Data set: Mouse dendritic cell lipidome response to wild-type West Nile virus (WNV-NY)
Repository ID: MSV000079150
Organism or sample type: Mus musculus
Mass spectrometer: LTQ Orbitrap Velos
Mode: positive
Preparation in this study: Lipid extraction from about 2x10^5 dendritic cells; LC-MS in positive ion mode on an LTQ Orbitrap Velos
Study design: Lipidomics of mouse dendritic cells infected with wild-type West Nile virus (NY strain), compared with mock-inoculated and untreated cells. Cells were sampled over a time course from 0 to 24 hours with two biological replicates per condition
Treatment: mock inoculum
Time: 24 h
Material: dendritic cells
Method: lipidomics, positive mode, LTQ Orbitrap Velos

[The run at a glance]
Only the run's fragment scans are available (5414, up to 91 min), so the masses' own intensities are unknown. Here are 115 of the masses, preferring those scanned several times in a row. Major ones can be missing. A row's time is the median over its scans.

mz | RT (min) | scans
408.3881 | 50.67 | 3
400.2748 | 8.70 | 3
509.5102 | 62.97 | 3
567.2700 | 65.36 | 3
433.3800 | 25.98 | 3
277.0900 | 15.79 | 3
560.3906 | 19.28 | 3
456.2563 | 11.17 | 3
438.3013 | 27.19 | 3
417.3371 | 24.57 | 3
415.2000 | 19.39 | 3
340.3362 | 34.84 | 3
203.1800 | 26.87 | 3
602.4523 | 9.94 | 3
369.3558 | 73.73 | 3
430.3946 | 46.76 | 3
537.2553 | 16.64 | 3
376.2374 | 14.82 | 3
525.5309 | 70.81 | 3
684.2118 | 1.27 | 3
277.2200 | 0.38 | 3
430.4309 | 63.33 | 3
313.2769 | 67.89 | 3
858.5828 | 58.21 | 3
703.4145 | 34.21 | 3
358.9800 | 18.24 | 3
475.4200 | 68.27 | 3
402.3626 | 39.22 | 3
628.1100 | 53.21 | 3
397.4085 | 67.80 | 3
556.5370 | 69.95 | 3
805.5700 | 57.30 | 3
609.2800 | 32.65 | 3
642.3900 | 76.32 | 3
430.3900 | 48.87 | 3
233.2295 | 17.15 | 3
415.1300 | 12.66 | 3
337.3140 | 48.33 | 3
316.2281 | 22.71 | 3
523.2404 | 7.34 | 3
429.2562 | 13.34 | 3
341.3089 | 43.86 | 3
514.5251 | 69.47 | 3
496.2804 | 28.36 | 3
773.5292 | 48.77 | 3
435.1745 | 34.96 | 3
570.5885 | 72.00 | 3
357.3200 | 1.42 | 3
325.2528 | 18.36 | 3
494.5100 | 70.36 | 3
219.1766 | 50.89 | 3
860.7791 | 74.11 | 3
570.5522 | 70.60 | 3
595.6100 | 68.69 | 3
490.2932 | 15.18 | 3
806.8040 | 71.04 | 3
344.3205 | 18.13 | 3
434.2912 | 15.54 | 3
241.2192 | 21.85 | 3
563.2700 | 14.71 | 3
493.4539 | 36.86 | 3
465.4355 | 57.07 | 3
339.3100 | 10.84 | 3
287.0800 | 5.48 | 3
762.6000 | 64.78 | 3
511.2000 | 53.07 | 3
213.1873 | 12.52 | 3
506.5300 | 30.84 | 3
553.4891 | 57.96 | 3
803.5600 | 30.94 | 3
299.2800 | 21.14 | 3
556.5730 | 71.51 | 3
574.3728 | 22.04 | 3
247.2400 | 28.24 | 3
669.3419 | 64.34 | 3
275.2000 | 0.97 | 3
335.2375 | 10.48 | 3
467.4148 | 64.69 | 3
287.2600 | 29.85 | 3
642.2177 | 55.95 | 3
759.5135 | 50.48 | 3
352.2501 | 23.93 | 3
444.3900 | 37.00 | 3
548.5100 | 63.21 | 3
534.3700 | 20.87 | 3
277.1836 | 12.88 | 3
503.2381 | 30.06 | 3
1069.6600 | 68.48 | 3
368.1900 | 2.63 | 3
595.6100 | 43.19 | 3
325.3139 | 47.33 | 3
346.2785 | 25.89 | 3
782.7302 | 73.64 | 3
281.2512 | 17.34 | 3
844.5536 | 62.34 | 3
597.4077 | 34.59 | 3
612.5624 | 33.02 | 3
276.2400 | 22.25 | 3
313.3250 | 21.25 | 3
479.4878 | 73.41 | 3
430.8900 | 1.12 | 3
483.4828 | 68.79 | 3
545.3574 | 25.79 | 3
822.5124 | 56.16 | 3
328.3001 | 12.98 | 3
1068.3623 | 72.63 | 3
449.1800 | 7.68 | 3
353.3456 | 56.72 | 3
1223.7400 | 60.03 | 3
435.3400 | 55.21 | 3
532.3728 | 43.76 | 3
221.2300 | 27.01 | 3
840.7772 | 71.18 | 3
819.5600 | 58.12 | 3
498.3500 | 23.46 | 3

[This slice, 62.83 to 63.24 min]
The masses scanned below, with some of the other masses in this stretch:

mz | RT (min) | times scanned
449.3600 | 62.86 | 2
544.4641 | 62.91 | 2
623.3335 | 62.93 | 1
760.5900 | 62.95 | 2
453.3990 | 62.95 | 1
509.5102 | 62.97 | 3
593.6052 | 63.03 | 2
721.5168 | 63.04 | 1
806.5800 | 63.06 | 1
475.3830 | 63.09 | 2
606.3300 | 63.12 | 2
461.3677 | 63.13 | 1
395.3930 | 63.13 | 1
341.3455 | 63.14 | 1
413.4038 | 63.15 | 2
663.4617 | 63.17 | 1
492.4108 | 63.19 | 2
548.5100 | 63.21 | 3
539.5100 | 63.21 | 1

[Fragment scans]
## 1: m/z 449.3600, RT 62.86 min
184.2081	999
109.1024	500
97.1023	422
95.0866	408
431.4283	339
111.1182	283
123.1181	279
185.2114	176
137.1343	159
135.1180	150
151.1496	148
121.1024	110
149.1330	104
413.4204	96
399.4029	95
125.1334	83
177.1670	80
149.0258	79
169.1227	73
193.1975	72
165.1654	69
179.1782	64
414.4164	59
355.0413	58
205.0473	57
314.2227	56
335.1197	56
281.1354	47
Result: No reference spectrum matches. Tentative formulas, best first: C27H49N2OS+, score 0.09. By mass alone: 165.1654 C12H21+, 151.1496 C11H19+, 137.1343 C10H17+, 135.1180 C10H15+, 125.1334 C9H17+, 123.1181 C9H15+, 121.1024 C9H13+, 111.1182 C8H15+, 109.1024 C8H13+, 97.1023 C7H13+, 95.0866 C7H11+.

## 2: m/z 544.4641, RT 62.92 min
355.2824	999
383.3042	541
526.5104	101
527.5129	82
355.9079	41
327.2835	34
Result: The ion is C31H62NO6+. A better scan would help confirm this.

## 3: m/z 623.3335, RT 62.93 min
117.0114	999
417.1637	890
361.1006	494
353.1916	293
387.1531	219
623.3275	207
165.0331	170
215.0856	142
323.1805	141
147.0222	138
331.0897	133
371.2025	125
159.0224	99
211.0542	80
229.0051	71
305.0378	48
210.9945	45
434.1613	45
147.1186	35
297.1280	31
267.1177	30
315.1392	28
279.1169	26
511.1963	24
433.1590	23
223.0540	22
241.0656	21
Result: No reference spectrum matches. Tentative formulas, best first: C33H53O7P2+, score 0.15.

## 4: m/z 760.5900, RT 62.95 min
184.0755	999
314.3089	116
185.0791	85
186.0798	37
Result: PC 34:1, C42H82NO8P, [M+H]+; phosphatidylcholine by its class-specific fragments.
Peak formulas, by exact mass: m/z 314.3089 C19H40NO2+; m/z 184.0755 C5H15NO4P+

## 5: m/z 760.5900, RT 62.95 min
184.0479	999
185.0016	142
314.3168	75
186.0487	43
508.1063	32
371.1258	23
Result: Ion formula probably C42H83NO8P+.

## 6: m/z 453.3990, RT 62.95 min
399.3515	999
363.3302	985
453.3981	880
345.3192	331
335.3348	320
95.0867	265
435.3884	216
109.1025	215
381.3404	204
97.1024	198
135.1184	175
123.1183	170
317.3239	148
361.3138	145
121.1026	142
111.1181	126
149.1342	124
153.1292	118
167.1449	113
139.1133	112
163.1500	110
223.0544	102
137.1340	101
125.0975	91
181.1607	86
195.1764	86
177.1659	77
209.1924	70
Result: The ion is C28H53O4+.
Peak formulas, by exact mass: m/z 453.3981 precursor; m/z 435.3884 C28H51O3+ (H2O lost); m/z 399.3515 C24H47O4+ (C4H6 lost); m/z 381.3404 C24H45O3+ (C4H8O lost); m/z 363.3302 C24H43O2+ (C4H10O2 lost); m/z 335.3348 C23H43O+ (C5H10O3 lost); m/z 317.3239 C23H41+ (C5H12O4 lost); m/z 209.1924 C14H25O+; m/z 195.1764 C13H23O+; m/z 181.1607 C12H21O+; m/z 177.1659 C13H21+; m/z 167.1449 C11H19O+; m/z 163.1500 C12H19+; m/z 153.1292 C10H17O+; m/z 149.1342 C11H17+; m/z 139.1133 C9H15O+; m/z 137.1340 C10H17+; m/z 135.1184 C10H15+; m/z 125.0975 C8H13O+; m/z 123.1183 C9H15+; m/z 121.1026 C9H13+; m/z 111.1181 C8H15+; m/z 109.1025 C8H13+; m/z 97.1024 C7H13+; m/z 95.0867 C7H11+

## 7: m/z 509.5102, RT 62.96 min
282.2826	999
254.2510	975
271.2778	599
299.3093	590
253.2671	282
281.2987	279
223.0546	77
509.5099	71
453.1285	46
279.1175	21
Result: C32H65N2O2+; most likely C32H64N2O2 as [M+H]+. No structure assigned.
Peak formulas, by exact mass: m/z 509.5099 precursor; m/z 299.3093 C18H39N2O+; m/z 282.2826 C18H36NO+; m/z 281.2987 C18H37N2+; m/z 271.2778 C16H35N2O+; m/z 254.2510 C16H32NO+; m/z 253.2671 C16H33N2+
Structure candidates for C32H64N2O2 [M+H]+, most likely first: 50% N-[2-(tetradecanoylamino)ethyl]hexadecanamide, CCCCCCCCCCCCCCCC(=O)NCCNC(=O)CCCCCCCCCCCCC; 50% other

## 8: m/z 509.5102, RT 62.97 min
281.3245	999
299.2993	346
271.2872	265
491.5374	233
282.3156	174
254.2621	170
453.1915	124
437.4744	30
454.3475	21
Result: C32H65N2O2+; most likely C32H64N2O2 as [M+H]+. No structure assigned. Likely class: Fatty Acyls. A better scan would help confirm this.
Peak formulas, by exact mass: m/z 299.2993 C19H39O2+; m/z 281.3245 C20H41+
Structure candidates for C32H64N2O2 [M+H]+, most likely first: 45% N-[2-(tetradecanoylamino)ethyl]hexadecanamide, CCCCCCCCCCCCCCCC(=O)NCCNC(=O)CCCCCCCCCCCCC; 55% other

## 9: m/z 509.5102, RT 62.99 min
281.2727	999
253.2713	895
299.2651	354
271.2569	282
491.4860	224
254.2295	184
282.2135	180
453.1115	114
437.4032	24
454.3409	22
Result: The ion is C32H65N2O2+. A better scan would help confirm this. Some main peaks are unassigned, so the spectrum may be mixed.

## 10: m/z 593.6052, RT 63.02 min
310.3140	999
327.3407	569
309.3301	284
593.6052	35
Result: Likely CCCCCCCCCCCCCCCCCC(=O)NCCNC(=O)CCCCCCCCCCCCCCCCC or a close isomer (C38H76N2O2, [M+H]+).
Peak formulas, by exact mass: m/z 593.6052 precursor; m/z 327.3407 C20H43N2O+; m/z 310.3140 C20H40NO+; m/z 309.3301 C20H41N2+

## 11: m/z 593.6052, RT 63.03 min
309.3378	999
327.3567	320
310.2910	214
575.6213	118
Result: The ion is C38H77N2O2+. A better scan would help confirm this.

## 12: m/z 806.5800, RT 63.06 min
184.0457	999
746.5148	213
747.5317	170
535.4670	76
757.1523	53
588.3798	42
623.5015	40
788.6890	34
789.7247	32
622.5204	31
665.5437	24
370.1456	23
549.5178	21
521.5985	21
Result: C46H81NO8P+; most likely C46H80NO8P as [M+H]+. No structure assigned.
Peak formulas, by exact mass: m/z 747.5317 C43H74NO7P+•

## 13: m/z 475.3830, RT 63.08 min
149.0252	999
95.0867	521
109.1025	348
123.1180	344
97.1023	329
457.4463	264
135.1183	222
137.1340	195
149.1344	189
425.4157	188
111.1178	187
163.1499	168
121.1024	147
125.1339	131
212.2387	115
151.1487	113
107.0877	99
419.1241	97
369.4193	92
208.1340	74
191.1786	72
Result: C30H51O4+; most likely C30H50O4 as [M+H]+. No structure assigned.
Peak formulas, by exact mass: m/z 163.1499 C12H19+; m/z 149.1344 C11H17+; m/z 149.0252 C8H5O3+; m/z 137.1340 C10H17+; m/z 135.1183 C10H15+; m/z 125.1339 C9H17+; m/z 123.1180 C9H15+; m/z 121.1024 C9H13+; m/z 111.1178 C8H15+; m/z 109.1025 C8H13+; m/z 107.0877 C8H11+; m/z 97.1023 C7H13+; m/z 95.0867 C7H11+

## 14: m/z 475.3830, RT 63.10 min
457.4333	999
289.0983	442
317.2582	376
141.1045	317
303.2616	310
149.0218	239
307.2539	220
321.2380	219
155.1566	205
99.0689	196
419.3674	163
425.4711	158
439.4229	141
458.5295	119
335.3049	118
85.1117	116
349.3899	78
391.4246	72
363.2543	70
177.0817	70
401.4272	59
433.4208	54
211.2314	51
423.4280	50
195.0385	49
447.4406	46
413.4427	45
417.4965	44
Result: Ion formula probably C30H51O4+. A better scan would help confirm this. Some main peaks are unassigned, so the spectrum may be mixed.

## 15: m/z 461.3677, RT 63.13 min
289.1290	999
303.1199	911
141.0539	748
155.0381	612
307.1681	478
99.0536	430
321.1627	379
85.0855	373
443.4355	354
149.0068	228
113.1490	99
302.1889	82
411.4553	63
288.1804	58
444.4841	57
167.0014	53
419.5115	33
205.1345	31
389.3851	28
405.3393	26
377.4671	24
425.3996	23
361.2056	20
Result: Ion formula probably C29H49O4+. A better scan would help confirm this. Some main peaks are unassigned, so the spectrum may be mixed.

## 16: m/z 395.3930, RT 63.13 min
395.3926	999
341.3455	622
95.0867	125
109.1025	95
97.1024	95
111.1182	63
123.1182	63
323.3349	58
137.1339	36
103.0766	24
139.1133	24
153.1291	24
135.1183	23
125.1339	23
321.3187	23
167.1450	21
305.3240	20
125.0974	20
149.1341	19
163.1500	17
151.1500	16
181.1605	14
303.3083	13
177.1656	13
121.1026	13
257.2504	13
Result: Ion formula probably C26H51O2+.
Peak formulas, by exact mass: m/z 395.3926 precursor; m/z 341.3455 C22H45O2+ (C4H6 lost); m/z 323.3349 C22H43O+ (C4H8O lost); m/z 137.1339 C10H17+; m/z 123.1182 C9H15+; m/z 111.1182 C8H15+; m/z 109.1025 C8H13+; m/z 97.1024 C7H13+; m/z 95.0867 C7H11+

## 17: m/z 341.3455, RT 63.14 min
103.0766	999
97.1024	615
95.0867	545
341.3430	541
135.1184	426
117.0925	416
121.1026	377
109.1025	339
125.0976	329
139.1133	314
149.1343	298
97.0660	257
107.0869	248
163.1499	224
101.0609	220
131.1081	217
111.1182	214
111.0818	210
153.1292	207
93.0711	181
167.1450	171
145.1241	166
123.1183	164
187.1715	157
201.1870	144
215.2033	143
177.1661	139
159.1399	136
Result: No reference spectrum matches. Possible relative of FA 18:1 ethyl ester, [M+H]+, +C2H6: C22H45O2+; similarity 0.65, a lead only. Tentative formulas, best first: C22H45O2+, score 0.57. The first would be C22H44O2 as [M+H]+. Under C22H45O2+: peaks explained: 215.2033 C13H27O2+, 201.1870 C12H25O2+, 187.1715 C11H23O2+, 177.1661 C13H21+, 167.1450 C11H19O+, 163.1499 C12H19+, 159.1399 C9H19O2+, 153.1292 C10H17O+, 149.1343 C11H17+, 145.1241 C8H17O2+, 139.1133 C9H15O+, 135.1184 C10H15+, 131.1081 C7H15O2+, 125.0976 C8H13O+, 123.1183 C9H15+, 121.1026 C9H13+, 117.0925 C6H13O2+, 111.1182 C8H15+, 111.0818 C7H11O+, 109.1025 C8H13+, 107.0869 C8H11+, 103.0766 C5H11O2+, 101.0609 C5H9O2+, 97.1024 C7H13+, 97.0660 C6H9O+, 95.0867 C7H11+, 93.0711 C7H9+.

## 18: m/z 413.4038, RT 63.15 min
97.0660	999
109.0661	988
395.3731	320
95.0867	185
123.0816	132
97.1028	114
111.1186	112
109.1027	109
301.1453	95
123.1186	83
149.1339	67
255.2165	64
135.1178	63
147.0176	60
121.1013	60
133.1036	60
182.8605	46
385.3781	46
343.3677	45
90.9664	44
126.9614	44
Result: C26H53O3+; most likely C26H52O3 as [M+H]+. No structure assigned.
Peak formulas, by exact mass: m/z 149.1339 C11H17+; m/z 135.1178 C10H15+; m/z 133.1036 C10H13+; m/z 123.1186 C9H15+; m/z 123.0816 C8H11O+; m/z 111.1186 C8H15+; m/z 109.1027 C8H13+; m/z 109.0661 C7H9O+; m/z 97.1028 C7H13+; m/z 97.0660 C6H9O+; m/z 95.0867 C7H11+

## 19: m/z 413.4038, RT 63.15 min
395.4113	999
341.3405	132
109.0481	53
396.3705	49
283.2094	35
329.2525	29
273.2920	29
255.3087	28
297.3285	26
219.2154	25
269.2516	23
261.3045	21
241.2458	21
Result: Ion formula probably C26H53O3+. A better scan would help confirm this. Some main peaks are unassigned, so the spectrum may be mixed.

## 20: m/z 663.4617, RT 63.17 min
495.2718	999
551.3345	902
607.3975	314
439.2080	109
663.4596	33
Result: [M+H]+ of C42H63O4P, probably Tris(2,4-di-tert-butylphenyl)phosphate, CC(C)(C)c1ccc(OP(=O)(Oc2ccc(C(C)(C)C)cc2C(C)(C)C)Oc2ccc(C(C)(C)C)cc2C(C)(C)C)c(C(C)(C)C)c1. Likely class: Organic phosphoric acids and derivatives.
Peak formulas, by exact mass: m/z 663.4596 precursor; m/z 607.3975 C38H56O4P+ (C4H8 lost); m/z 551.3345 C34H48O4P+ (C8H16 lost); m/z 495.2718 C30H40O4P+ (C12H24 lost); m/z 439.2080 C26H32O4P+
Structure candidates for C42H63O4P [M+H]+, most likely first: 80% Tris(2,4-di-tert-butylphenyl)phosphate, CC(C)(C)c1ccc(OP(=O)(Oc2ccc(C(C)(C)C)cc2C(C)(C)C)Oc2ccc(C(C)(C)C)cc2C(C)(C)C)c(C(C)(C)C)c1; 4% tris(3,5-ditert-butylphenyl) phosphate, CC(C)(C)c1cc(OP(=O)(Oc2cc(C(C)(C)C)cc(C(C)(C)C)c2)Oc2cc(C(C)(C)C)cc(C(C)(C)C)c2)cc(C(C)(C)C)c1; 16% other

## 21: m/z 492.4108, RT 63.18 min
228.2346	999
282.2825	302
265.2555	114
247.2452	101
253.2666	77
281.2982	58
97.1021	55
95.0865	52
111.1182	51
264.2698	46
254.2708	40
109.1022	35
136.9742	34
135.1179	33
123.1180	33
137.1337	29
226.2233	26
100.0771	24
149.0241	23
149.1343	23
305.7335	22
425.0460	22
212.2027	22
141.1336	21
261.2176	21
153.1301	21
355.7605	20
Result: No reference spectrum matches. Tentative formulas, best first: C30H54NO4+, score 0.25. By mass alone: 111.1182 C8H15+, 97.1021 C7H13+, 95.0865 C7H11+.

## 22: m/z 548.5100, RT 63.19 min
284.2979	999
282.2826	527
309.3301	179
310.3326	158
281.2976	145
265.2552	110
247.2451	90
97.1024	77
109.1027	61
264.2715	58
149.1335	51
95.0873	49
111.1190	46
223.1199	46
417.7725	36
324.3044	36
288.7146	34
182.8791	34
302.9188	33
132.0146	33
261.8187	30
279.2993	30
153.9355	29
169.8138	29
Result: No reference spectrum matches. Tentative formulas, best first: C35H66NO3+, score 0.57. The first would be C35H65NO3 as [M+H]+. Under C35H66NO3+: fragments: 284.2979 C18H38NO+, 282.2826 C18H36NO+, 265.2552 C18H33O+, 264.2715 C18H34N+, 247.2451 C18H31+, 149.1335 C11H17+, 111.1190 C8H15+, 109.1027 C8H13+, 97.1024 C7H13+, 95.0873 C7H11+.

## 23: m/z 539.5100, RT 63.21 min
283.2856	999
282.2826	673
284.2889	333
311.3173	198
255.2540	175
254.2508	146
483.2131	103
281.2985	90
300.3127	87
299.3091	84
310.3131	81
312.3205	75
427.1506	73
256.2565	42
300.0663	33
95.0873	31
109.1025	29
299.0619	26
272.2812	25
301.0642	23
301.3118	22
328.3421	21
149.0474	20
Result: Ion formula probably C34H67O4+. The call may need more than this one scan. Some main peaks are unassigned, so the spectrum may be mixed.

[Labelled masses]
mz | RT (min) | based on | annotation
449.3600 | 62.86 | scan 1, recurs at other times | unlabelled (perhaps background, or a peak's tail)
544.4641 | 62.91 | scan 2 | probably C31H62NO6+
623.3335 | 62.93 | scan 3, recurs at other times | unlabelled (perhaps background, or a peak's tail)
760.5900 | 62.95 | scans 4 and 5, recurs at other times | PC 34:1, C42H82NO8P [M+H]+ (perhaps background, or a peak's tail)
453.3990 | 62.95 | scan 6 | C28H53O4+
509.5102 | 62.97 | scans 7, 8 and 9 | probably C32H64N2O2 [M+H]+
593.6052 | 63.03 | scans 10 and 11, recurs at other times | likely CCCCCCCCCCCCCCCCCC(=O)NCCNC(=O)CCCCCCCCCCCCCCCCC or an isomer, C38H76N2O2 [M+H]+, usually a lab contaminant (perhaps background, or a peak's tail)
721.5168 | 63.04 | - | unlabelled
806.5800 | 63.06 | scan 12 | probably C46H80NO8P [M+H]+
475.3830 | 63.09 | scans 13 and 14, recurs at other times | probably C30H50O4 [M+H]+ (perhaps background, or a peak's tail)
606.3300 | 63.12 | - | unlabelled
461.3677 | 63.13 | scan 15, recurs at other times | tentatively C29H49O4+ (the spectrum may be mixed) (perhaps background, or a peak's tail)
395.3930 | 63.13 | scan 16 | tentatively C26H51O2+
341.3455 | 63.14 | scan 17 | unlabelled
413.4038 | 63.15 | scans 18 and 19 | probably C26H52O3 [M+H]+
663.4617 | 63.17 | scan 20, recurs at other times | likely Tris(2,4-di-tert-butylphenyl)phosphate, C42H63O4P [M+H]+, usually a lab contaminant (perhaps background, or a peak's tail)
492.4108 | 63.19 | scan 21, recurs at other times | unlabelled (perhaps background, or a peak's tail)
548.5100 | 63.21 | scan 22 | unlabelled
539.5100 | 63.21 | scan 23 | tentatively C34H67O4+ (the spectrum may be mixed)